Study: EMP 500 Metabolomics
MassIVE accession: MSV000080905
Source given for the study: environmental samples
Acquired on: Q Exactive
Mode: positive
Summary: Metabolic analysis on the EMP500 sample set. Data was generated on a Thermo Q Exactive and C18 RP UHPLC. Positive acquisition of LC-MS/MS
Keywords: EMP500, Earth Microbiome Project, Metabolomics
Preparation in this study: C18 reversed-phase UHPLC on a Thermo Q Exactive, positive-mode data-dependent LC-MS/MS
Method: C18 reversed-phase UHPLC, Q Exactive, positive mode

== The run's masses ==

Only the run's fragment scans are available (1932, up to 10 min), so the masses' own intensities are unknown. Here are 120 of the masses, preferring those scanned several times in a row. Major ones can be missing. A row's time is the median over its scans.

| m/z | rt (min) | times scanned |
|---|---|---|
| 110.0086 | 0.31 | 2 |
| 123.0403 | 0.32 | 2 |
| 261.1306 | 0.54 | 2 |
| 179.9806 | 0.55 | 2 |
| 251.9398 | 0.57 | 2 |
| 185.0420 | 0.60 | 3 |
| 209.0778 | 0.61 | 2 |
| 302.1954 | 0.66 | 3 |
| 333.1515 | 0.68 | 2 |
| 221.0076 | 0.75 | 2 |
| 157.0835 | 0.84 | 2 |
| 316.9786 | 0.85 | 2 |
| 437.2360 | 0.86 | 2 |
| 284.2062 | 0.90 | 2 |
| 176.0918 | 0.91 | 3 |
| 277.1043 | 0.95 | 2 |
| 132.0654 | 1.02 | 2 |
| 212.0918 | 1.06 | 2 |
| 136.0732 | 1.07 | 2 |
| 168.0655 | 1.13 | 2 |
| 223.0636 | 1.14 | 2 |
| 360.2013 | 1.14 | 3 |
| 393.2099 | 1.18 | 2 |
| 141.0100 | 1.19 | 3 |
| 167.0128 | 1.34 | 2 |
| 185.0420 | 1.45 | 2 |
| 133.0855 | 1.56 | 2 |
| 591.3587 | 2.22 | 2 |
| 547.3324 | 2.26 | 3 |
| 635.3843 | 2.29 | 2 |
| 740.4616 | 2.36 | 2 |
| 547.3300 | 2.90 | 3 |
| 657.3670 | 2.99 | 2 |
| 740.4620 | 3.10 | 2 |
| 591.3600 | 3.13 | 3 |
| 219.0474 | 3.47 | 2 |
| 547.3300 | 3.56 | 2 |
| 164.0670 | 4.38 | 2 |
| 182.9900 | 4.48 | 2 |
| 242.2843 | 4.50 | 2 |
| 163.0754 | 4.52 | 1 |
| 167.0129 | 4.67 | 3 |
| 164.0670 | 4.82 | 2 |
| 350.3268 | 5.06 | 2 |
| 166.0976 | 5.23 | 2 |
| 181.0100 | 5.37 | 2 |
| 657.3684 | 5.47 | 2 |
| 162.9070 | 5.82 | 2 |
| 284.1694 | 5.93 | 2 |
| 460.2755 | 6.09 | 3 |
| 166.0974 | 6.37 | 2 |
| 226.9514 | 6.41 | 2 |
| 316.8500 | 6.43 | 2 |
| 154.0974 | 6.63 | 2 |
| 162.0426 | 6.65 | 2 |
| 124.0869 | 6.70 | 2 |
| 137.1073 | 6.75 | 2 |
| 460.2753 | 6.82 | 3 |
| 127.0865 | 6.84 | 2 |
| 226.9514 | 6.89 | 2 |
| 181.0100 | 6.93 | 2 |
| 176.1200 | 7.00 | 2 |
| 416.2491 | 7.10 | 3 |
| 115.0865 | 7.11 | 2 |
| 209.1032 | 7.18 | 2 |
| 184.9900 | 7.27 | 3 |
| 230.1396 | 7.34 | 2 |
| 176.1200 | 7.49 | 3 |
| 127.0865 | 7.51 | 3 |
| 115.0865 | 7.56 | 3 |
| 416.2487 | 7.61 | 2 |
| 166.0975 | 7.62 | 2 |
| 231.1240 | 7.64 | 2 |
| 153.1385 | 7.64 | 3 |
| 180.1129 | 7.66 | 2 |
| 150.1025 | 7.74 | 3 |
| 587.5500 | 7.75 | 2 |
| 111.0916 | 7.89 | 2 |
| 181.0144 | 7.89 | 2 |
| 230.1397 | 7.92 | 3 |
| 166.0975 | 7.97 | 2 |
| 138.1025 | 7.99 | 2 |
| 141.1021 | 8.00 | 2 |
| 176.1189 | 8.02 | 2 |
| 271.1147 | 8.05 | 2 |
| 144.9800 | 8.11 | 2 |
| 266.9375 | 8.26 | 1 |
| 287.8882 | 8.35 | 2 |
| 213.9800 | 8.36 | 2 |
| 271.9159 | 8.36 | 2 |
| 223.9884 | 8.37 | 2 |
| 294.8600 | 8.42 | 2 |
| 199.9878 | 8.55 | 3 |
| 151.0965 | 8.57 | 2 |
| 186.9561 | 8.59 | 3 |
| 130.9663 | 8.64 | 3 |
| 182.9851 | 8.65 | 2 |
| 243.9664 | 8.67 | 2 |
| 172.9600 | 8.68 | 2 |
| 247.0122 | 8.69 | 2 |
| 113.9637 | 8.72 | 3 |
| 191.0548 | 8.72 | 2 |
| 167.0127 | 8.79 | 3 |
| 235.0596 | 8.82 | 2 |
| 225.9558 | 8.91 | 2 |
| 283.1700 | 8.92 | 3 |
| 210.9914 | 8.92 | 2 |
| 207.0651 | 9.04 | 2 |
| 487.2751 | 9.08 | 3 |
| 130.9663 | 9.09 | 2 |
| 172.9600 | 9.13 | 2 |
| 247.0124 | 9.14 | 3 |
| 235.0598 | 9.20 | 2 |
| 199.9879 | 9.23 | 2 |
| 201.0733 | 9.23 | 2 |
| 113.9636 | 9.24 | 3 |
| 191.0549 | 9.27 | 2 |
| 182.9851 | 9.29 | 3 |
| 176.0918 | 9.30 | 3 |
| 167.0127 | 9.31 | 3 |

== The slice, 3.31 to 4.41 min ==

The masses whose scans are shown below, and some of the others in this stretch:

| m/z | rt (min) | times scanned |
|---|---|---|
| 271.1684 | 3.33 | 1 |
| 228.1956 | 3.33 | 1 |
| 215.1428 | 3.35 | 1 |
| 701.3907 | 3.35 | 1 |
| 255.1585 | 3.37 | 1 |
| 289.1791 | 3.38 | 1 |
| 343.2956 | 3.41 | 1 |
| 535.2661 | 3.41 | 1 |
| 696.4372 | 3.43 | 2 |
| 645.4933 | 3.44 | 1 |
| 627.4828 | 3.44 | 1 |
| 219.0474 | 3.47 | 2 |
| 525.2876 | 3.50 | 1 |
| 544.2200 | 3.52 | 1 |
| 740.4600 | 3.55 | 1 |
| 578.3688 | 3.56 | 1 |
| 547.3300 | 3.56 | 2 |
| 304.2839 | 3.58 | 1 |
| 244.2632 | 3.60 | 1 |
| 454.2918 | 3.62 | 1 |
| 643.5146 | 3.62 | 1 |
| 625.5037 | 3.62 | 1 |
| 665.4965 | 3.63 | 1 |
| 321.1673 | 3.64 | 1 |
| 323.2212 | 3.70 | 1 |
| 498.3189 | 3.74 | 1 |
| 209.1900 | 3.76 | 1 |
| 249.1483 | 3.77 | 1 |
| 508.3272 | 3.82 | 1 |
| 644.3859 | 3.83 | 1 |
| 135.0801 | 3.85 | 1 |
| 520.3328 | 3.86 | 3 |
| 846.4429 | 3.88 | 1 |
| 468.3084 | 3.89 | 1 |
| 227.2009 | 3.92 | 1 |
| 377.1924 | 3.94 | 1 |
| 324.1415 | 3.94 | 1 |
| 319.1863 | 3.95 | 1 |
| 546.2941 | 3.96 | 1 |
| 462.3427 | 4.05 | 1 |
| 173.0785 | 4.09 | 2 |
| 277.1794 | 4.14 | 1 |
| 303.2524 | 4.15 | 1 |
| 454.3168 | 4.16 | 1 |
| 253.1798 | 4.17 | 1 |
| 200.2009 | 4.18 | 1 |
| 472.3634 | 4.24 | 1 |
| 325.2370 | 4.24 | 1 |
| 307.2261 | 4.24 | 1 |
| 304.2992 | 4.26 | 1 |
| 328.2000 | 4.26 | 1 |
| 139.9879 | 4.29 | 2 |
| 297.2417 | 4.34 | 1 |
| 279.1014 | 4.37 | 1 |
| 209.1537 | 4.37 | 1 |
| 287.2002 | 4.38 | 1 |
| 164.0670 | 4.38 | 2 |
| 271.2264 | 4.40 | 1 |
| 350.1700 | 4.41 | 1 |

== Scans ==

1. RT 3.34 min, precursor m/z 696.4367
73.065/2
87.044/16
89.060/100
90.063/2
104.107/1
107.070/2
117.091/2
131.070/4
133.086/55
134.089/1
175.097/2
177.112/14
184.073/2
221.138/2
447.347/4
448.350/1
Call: [M+NH4]+ of C30H62O16, probably HO-PEG15-OH, OCCOCCOCCOCCOCCOCCOCCOCCOCCOCCOCCOCCOCCOCCOCCO. (p = 0.89). Likely class: Organooxygen compounds.
Chance of each structure for C30H62O16 [M+NH4]+:
  HO-PEG15-OH, OCCOCCOCCOCCOCCOCCOCCOCCOCCOCCOCCOCCOCCOCCOCCO: 0.89
  other: 0.11
Peak assignments:
  87.044: C4H7O2+
  89.060: C4H9O2+
  177.112: C8H17O4+

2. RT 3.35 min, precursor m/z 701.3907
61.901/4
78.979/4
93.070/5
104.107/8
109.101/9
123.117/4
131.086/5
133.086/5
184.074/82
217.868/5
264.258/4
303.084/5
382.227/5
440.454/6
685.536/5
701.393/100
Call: Low-mass fragments fit 131.086 C10H11+, 123.117 C9H15+, 109.101 C8H13+, 104.107 C5H14NO+, 93.070 C7H9+.

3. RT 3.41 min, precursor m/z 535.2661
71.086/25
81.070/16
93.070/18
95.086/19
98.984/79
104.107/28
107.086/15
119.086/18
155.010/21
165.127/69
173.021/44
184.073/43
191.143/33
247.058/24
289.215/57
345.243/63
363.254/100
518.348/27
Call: Low-mass fragments fit 165.127 C11H17O+, 119.086 C9H11+, 107.086 C8H11+, 104.107 C5H14NO+, 95.086 C7H11+, 93.070 C7H9+, 81.070 C6H9+, 71.086 C5H11+.

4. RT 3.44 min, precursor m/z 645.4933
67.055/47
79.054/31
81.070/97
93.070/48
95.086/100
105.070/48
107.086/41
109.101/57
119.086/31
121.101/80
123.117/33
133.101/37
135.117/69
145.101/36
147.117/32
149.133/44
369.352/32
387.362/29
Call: Best ion formula, uncertain: C36H69O9+. This ion alone may not settle the call. (p = 0.75).
Peak assignments:
  67.055: C5H7+
  79.054: C6H7+
  81.070: C6H9+
  93.070: C7H9+
  95.086: C7H11+
  105.070: C8H9+
  107.086: C8H11+
  109.101: C8H13+
  119.086: C9H11+
  121.101: C9H13+
  123.117: C9H15+
  135.117: C10H15+
  145.101: C11H13+
  147.117: C11H15+
  149.133: C11H17+

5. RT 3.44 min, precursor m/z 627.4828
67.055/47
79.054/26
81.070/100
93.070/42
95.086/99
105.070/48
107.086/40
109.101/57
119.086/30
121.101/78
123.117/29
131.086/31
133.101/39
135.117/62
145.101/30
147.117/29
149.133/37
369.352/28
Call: C36H67O8+; most likely C36H66O8 as [M+H]+. No structure assigned. (p = 0.84).
Peak assignments:
  67.055: C5H7+
  79.054: C6H7+
  81.070: C6H9+
  93.070: C7H9+
  95.086: C7H11+
  105.070: C8H9+
  107.086: C8H11+
  109.101: C8H13+
  119.086: C9H11+
  121.101: C9H13+
  123.117: C9H15+
  131.086: C10H11+
  135.117: C10H15+
  145.101: C11H13+
  147.117: C11H15+
  149.133: C11H17+

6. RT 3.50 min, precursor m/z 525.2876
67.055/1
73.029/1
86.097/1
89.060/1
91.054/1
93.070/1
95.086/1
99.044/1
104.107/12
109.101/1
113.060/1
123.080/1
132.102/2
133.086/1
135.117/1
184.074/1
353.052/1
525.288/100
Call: The ion is C22H46NaO12+. This ion alone may not settle the call.

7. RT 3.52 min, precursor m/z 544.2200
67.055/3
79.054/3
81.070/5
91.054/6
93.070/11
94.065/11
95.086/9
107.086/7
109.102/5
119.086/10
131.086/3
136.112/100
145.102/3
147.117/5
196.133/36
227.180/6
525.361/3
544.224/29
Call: Formula candidates: C28H34NO10+, score 0.54; C25H38NO10S+, score 0.31. Assuming C28H34NO10+: peaks explained: 227.180 C17H23+, 196.133 C11H18NO2+, 147.117 C11H15+, 136.112 C9H14N+, 119.086 C9H11+, 109.102 C8H13+, 107.086 C8H11+, 95.086 C7H11+, 94.065 C6H8N+, 93.070 C7H9+, 91.054 C7H7+, 81.070 C6H9+.

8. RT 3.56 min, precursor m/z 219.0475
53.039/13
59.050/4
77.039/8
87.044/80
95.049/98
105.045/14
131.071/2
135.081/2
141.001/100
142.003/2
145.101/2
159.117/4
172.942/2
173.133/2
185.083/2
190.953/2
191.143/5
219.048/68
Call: [M+H]+ of C12H10O2S, probably Diphenylsulfone, O=S(=O)(c1ccccc1)c1ccccc1. (p = 0.84). Likely class: Benzene and substituted derivatives. This scan alone may not settle the call.
Chance of each structure for C12H10O2S [M+H]+:
  Diphenylsulfone, O=S(=O)(c1ccccc1)c1ccccc1: 0.84
  other: 0.16
Peak assignments:
  53.039: C4H5+
  77.039: C6H5+ phenyl
  87.044: C4H7O2+
  95.049: C6H7O+
  141.001: C6H5O2S+ loss of C6H6
  219.048: C12H11O2S+ (precursor)

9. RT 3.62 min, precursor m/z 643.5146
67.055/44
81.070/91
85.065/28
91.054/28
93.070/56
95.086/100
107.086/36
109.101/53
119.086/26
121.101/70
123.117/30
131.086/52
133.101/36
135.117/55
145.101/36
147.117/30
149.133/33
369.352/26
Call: Formula candidates: C37H71O8+, score 0.70; C38H67N4O4+, score 0.12. If right, neutral C37H70O8, [M+H]+. Assuming C37H71O8+: assigned product ions: 149.133 C11H17+, 147.117 C11H15+, 145.101 C11H13+, 135.117 C10H15+, 131.086 C10H11+, 123.117 C9H15+, 121.101 C9H13+, 119.086 C9H11+, 109.101 C8H13+, 107.086 C8H11+, 95.086 C7H11+, 93.070 C7H9+, 91.054 C7H7+, 85.065 C5H9O+, 81.070 C6H9+, 67.055 C5H7+.

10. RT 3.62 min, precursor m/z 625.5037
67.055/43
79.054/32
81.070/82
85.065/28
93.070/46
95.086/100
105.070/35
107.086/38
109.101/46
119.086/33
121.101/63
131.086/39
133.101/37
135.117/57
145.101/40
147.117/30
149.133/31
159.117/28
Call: Best ion formula, uncertain: C37H69O7+. (p = 0.66).
Peak assignments:
  67.055: C5H7+
  79.054: C6H7+
  81.070: C6H9+
  85.065: C5H9O+
  93.070: C7H9+
  95.086: C7H11+
  105.070: C8H9+
  107.086: C8H11+
  109.101: C8H13+
  119.086: C9H11+
  121.101: C9H13+
  131.086: C10H11+
  135.117: C10H15+
  145.101: C11H13+
  147.117: C11H15+
  149.133: C11H17+
  159.117: C12H15+

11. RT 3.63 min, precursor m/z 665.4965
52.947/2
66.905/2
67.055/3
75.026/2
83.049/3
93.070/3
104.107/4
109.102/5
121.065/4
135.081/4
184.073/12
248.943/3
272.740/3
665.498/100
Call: Low-mass fragments fit 135.081 C9H11O+, 121.065 C8H9O+, 109.102 C8H13+, 104.107 C5H14NO+, 93.070 C7H9+, 67.055 C5H7+.

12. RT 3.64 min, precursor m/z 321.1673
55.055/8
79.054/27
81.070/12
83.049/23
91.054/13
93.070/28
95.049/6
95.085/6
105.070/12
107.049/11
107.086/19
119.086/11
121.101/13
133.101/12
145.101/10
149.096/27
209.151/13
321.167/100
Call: C16H26NaO5+; most likely C16H26O5 as [M+Na]+. No structure assigned. (p = 0.82).
Peak assignments:
  55.055: C4H7+
  79.054: C6H7+
  81.070: C6H9+
  83.049: C5H7O+
  91.054: C7H7+
  93.070: C7H9+
  95.049: C6H7O+
  95.085: C7H11+
  105.070: C8H9+
  107.049: C7H7O+
  107.086: C8H11+
  119.086: C9H11+
  121.101: C9H13+
  145.101: C11H13+
  149.096: C10H13O+
  209.151: C11H22NaO2+
  321.167: C16H26NaO5+ (precursor)

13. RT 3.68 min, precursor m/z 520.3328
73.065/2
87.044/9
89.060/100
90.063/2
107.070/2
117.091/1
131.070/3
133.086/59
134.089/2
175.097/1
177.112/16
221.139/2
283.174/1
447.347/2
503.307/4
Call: Neutral formula C22H46O12 ([M+NH4]+); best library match undecaethylene glycol, SMILES OCCOCCOCCOCCOCCOCCOCCOCCOCCOCCOCCO.
Peak assignments:
  73.065: C4H9O+
  87.044: C4H7O2+
  89.060: C4H9O2+
  131.070: C6H11O3+
  175.097: C8H15O4+
  177.112: C8H17O4+
  221.139: C10H21O5+
  503.307: C22H47O12+ loss of NH3

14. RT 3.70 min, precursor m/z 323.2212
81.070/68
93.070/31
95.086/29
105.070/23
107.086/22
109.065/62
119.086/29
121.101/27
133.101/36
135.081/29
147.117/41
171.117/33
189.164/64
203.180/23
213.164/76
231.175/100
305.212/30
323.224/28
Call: Best ion formula, uncertain: C19H31O4+. (p = 0.78).
Peak assignments:
  81.070: C6H9+
  93.070: C7H9+
  95.086: C7H11+
  105.070: C8H9+
  107.086: C8H11+
  109.065: C7H9O+
  119.086: C9H11+
  121.101: C9H13+
  135.081: C9H11O+
  147.117: C11H15+
  171.117: C13H15+
  189.164: C14H21+
  203.180: C15H23+
  213.164: C16H21+
  231.175: C16H23O+ loss of C3H8O3
  305.212: C19H29O3+ loss of H2O
  323.224: C19H31O4+ (precursor)

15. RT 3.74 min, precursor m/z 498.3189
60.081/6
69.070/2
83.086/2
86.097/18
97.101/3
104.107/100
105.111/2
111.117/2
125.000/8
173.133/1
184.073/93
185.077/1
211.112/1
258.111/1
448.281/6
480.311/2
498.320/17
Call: A weak lead: LPC 15:0;O, C23H48NO8P, [M+H]+. (p = 0.88).
Peak assignments:
  60.081: C3H10N+
  86.097: C5H12N+
  104.107: C5H14NO+
  125.000: C2H6O4P+
  184.073: C5H15NO4P+
  448.281: C22H43NO6P+
  498.320: C23H49NO8P+ (precursor)

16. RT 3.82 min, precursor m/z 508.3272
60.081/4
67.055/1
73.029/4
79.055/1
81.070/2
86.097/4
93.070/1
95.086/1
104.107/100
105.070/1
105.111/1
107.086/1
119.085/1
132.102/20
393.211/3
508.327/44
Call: Likely CCC=CCC=CCC=CCC=CCC=CCC(=O)OCC(O)COC(OCC[N+](C)(C)C)C(=O)[O-] or a close isomer (C28H45NO7, [M+H]+). (p = 0.70).
Peak assignments:
  60.081: C3H10N+
  86.097: C5H12N+
  104.107: C5H14NO+
  132.102: C6H14NO2+
  508.327: C28H46NO7+ (precursor)

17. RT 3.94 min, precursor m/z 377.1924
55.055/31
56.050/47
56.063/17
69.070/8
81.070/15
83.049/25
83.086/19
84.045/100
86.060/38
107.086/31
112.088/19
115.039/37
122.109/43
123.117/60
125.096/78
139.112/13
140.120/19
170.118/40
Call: Best ion formula, uncertain: C19H30NaO6+. This scan alone may not settle the call. (p = 0.79).
Peak assignments:
  55.055: C4H7+
  69.070: C5H9+
  81.070: C6H9+
  83.049: C5H7O+
  83.086: C6H11+
  107.086: C8H11+
  115.039: C5H7O3+
  123.117: C9H15+
  125.096: C8H13O+
  139.112: C9H15O+

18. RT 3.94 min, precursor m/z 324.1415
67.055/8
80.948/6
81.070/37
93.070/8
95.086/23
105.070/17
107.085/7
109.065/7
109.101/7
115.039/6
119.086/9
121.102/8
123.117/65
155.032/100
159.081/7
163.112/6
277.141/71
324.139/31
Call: C14H23NNaO6+; most likely C14H23NO6 as [M+Na]+. No structure assigned. (p = 0.90).
Peak assignments:
  67.055: C5H7+
  81.070: C6H9+
  93.070: C7H9+
  95.086: C7H11+
  105.070: C8H9+
  107.085: C8H11+
  109.065: C7H9O+
  109.101: C8H13+
  115.039: C5H7O3+
  119.086: C9H11+
  121.102: C9H13+
  123.117: C9H15+
  155.032: C5H8NaO4+
  159.081: C11H11O+
  163.112: C11H15O+
  324.139: C14H23NNaO6+ (precursor)

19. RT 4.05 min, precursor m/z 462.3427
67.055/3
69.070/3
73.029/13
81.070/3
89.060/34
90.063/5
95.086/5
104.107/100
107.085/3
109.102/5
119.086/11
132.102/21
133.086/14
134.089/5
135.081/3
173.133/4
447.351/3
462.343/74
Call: [M+H]+ of C24H47NO7; a weak lead is LDGCC 14:0, CCCCCCCCCCCCCC(=O)OCC(O)COC(OCC[N+](C)(C)C)C(=O)[O-] or something close to it. This scan alone may not settle the call. (p = 0.58).
Peak assignments:
  73.029: C3H5O2+
  95.086: C7H11+
  104.107: C5H14NO+
  109.102: C8H13+
  119.086: C9H11+
  132.102: C6H14NO2+
  462.343: C24H48NO7+ (precursor)

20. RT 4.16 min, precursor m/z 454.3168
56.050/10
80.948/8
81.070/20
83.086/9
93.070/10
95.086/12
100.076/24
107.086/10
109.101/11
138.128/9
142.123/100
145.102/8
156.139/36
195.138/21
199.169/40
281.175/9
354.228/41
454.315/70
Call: C25H44NO6+; most likely C25H43NO6 as [M+H]+. No structure assigned. (p = 0.72).
Peak assignments:
  56.050: C3H6N+
  81.070: C6H9+
  83.086: C6H11+
  93.070: C7H9+
  95.086: C7H11+
  100.076: C5H10NO+
  107.086: C8H11+
  109.101: C8H13+
  138.128: C9H16N+
  142.123: C8H16NO+
  145.102: C11H13+
  156.139: C9H18NO+
  195.138: C12H19O2+
  199.169: C12H23O2+
  281.175: C16H25O4+
  354.228: C19H32NO5+
  454.315: C25H44NO6+ (precursor)

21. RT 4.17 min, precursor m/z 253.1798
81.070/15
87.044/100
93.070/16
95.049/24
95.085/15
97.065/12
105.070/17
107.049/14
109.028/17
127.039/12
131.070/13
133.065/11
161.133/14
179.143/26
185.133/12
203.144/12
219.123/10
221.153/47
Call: C15H25O3+; most likely C15H24O3 as [M+H]+. No structure assigned. (p = 0.84).
Peak assignments:
  81.070: C6H9+
  87.044: C4H7O2+
  93.070: C7H9+
  95.049: C6H7O+
  95.085: C7H11+
  97.065: C6H9O+
  105.070: C8H9+
  107.049: C7H7O+
  109.028: C6H5O2+
  127.039: C6H7O3+
  131.070: C6H11O3+
  133.065: C9H9O+
  161.133: C12H17+ loss of C3H8O3
  179.143: C12H19O+ loss of C3H6O2
  185.133: C14H17+
  203.144: C14H19O+
  221.153: C14H21O2+ loss of CH4O

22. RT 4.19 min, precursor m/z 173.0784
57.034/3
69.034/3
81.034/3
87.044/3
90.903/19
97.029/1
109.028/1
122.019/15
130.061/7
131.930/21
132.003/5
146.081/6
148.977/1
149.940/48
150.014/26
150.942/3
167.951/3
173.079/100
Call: Best ion formula, uncertain: C6H14NaO4+. Much of the strong signal is not assigned to this ion.

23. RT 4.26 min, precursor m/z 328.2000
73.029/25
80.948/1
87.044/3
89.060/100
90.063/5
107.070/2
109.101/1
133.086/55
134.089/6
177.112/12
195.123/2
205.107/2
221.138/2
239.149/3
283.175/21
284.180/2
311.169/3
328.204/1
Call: Low-mass fragments fit 89.060 C4H9O2+, 73.029 C3H5O2+.

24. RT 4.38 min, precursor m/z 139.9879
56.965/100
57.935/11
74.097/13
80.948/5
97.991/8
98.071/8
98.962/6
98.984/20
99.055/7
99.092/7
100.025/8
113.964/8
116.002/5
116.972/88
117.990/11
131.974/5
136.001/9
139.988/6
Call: Likely inorganic or metal-containing ion. (p = 0.80)

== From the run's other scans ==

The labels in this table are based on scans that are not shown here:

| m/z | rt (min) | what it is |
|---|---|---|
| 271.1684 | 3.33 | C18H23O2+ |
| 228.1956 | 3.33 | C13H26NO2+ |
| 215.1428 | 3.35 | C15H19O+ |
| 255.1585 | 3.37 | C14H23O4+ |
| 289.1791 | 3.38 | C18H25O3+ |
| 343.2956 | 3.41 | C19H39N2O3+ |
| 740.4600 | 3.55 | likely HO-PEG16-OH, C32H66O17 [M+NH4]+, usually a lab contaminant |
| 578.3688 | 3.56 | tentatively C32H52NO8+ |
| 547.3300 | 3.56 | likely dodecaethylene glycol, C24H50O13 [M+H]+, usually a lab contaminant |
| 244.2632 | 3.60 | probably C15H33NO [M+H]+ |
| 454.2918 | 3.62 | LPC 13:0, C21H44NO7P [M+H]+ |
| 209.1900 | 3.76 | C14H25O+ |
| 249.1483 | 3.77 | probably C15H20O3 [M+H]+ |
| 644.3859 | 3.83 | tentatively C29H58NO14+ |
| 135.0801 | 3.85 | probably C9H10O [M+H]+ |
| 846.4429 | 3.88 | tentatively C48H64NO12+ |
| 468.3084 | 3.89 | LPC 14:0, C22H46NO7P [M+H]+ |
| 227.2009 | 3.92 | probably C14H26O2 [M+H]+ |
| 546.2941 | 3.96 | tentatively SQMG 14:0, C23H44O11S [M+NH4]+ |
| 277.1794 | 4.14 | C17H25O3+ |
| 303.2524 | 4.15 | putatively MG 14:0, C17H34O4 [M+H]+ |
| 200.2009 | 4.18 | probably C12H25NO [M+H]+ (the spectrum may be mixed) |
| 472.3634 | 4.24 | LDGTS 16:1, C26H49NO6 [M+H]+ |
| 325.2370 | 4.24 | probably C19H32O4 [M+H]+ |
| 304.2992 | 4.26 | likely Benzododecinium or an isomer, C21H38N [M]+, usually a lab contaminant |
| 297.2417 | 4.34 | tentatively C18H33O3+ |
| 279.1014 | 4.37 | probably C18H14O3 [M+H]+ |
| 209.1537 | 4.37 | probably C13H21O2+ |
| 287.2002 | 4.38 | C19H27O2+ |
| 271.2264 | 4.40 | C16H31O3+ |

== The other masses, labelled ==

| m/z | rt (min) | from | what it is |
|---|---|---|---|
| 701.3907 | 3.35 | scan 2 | unlabelled |
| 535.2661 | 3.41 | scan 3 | unlabelled |
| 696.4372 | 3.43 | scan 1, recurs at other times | likely HO-PEG15-OH, C30H62O16 [M+NH4]+, usually a lab contaminant (perhaps background, or a peak's tail) |
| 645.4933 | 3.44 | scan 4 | tentatively C36H69O9+ |
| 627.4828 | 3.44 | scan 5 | probably C36H66O8 [M+H]+ |
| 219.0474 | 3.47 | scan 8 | likely Diphenylsulfone, C12H10O2S [M+H]+, usually a lab contaminant |
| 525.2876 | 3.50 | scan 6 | probably C22H46NaO12+ |
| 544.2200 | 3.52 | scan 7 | unlabelled |
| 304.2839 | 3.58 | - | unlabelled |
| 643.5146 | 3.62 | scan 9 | unlabelled |
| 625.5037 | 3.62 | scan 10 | tentatively C37H69O7+ |
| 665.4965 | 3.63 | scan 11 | unlabelled |
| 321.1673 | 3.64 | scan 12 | probably C16H26O5 [M+Na]+ |
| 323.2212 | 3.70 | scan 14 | tentatively C19H31O4+ |
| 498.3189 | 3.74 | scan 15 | tentatively LPC 15:0;O, C23H48NO8P [M+H]+ |
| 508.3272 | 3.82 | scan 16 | likely CCC=CCC=CCC=CCC=CCC=CCC(=O)OCC(O)COC(OCC[N+](C)(C)C)C(=O)[O-] or an isomer, C28H45NO7 [M+H]+ |
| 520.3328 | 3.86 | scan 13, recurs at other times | putatively undecaethylene glycol, C22H46O12 [M+NH4]+, usually a lab contaminant (perhaps background, or a peak's tail) |
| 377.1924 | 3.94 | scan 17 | tentatively C19H30NaO6+ |
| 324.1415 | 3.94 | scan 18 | probably C14H23NO6 [M+Na]+ |
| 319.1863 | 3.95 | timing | probably [M+NH4]+ of the molecule that gives 324.1415 (C14H23NO6) |
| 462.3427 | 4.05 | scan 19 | tentatively LDGCC 14:0 or an isomer, C24H47NO7 [M+H]+ |
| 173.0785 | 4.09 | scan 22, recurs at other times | tentatively C6H14NaO4+ (the spectrum may be mixed) (perhaps background, or a peak's tail) |
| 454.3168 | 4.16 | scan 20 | probably C25H43NO6 [M+H]+ |
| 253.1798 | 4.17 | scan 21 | probably C15H24O3 [M+H]+ |
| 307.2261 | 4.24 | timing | probably [M+H-H2O]+ of the molecule that gives 325.2370 (C19H32O4) |
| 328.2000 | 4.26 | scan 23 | unlabelled |
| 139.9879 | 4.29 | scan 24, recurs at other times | probably an inorganic or metal-containing ion (perhaps background, or a peak's tail) |
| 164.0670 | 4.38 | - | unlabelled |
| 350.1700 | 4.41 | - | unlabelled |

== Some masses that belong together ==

- At 3.94 min, 2 masses probably come from one molecule, C14H23NO6: 324.1415 [M+Na]+ and 319.1863 [M+NH4]+.
- At 4.24 min, 2 masses probably come from one molecule, C19H32O4: 325.2370 [M+H]+ and 307.2261 [M+H-H2O]+.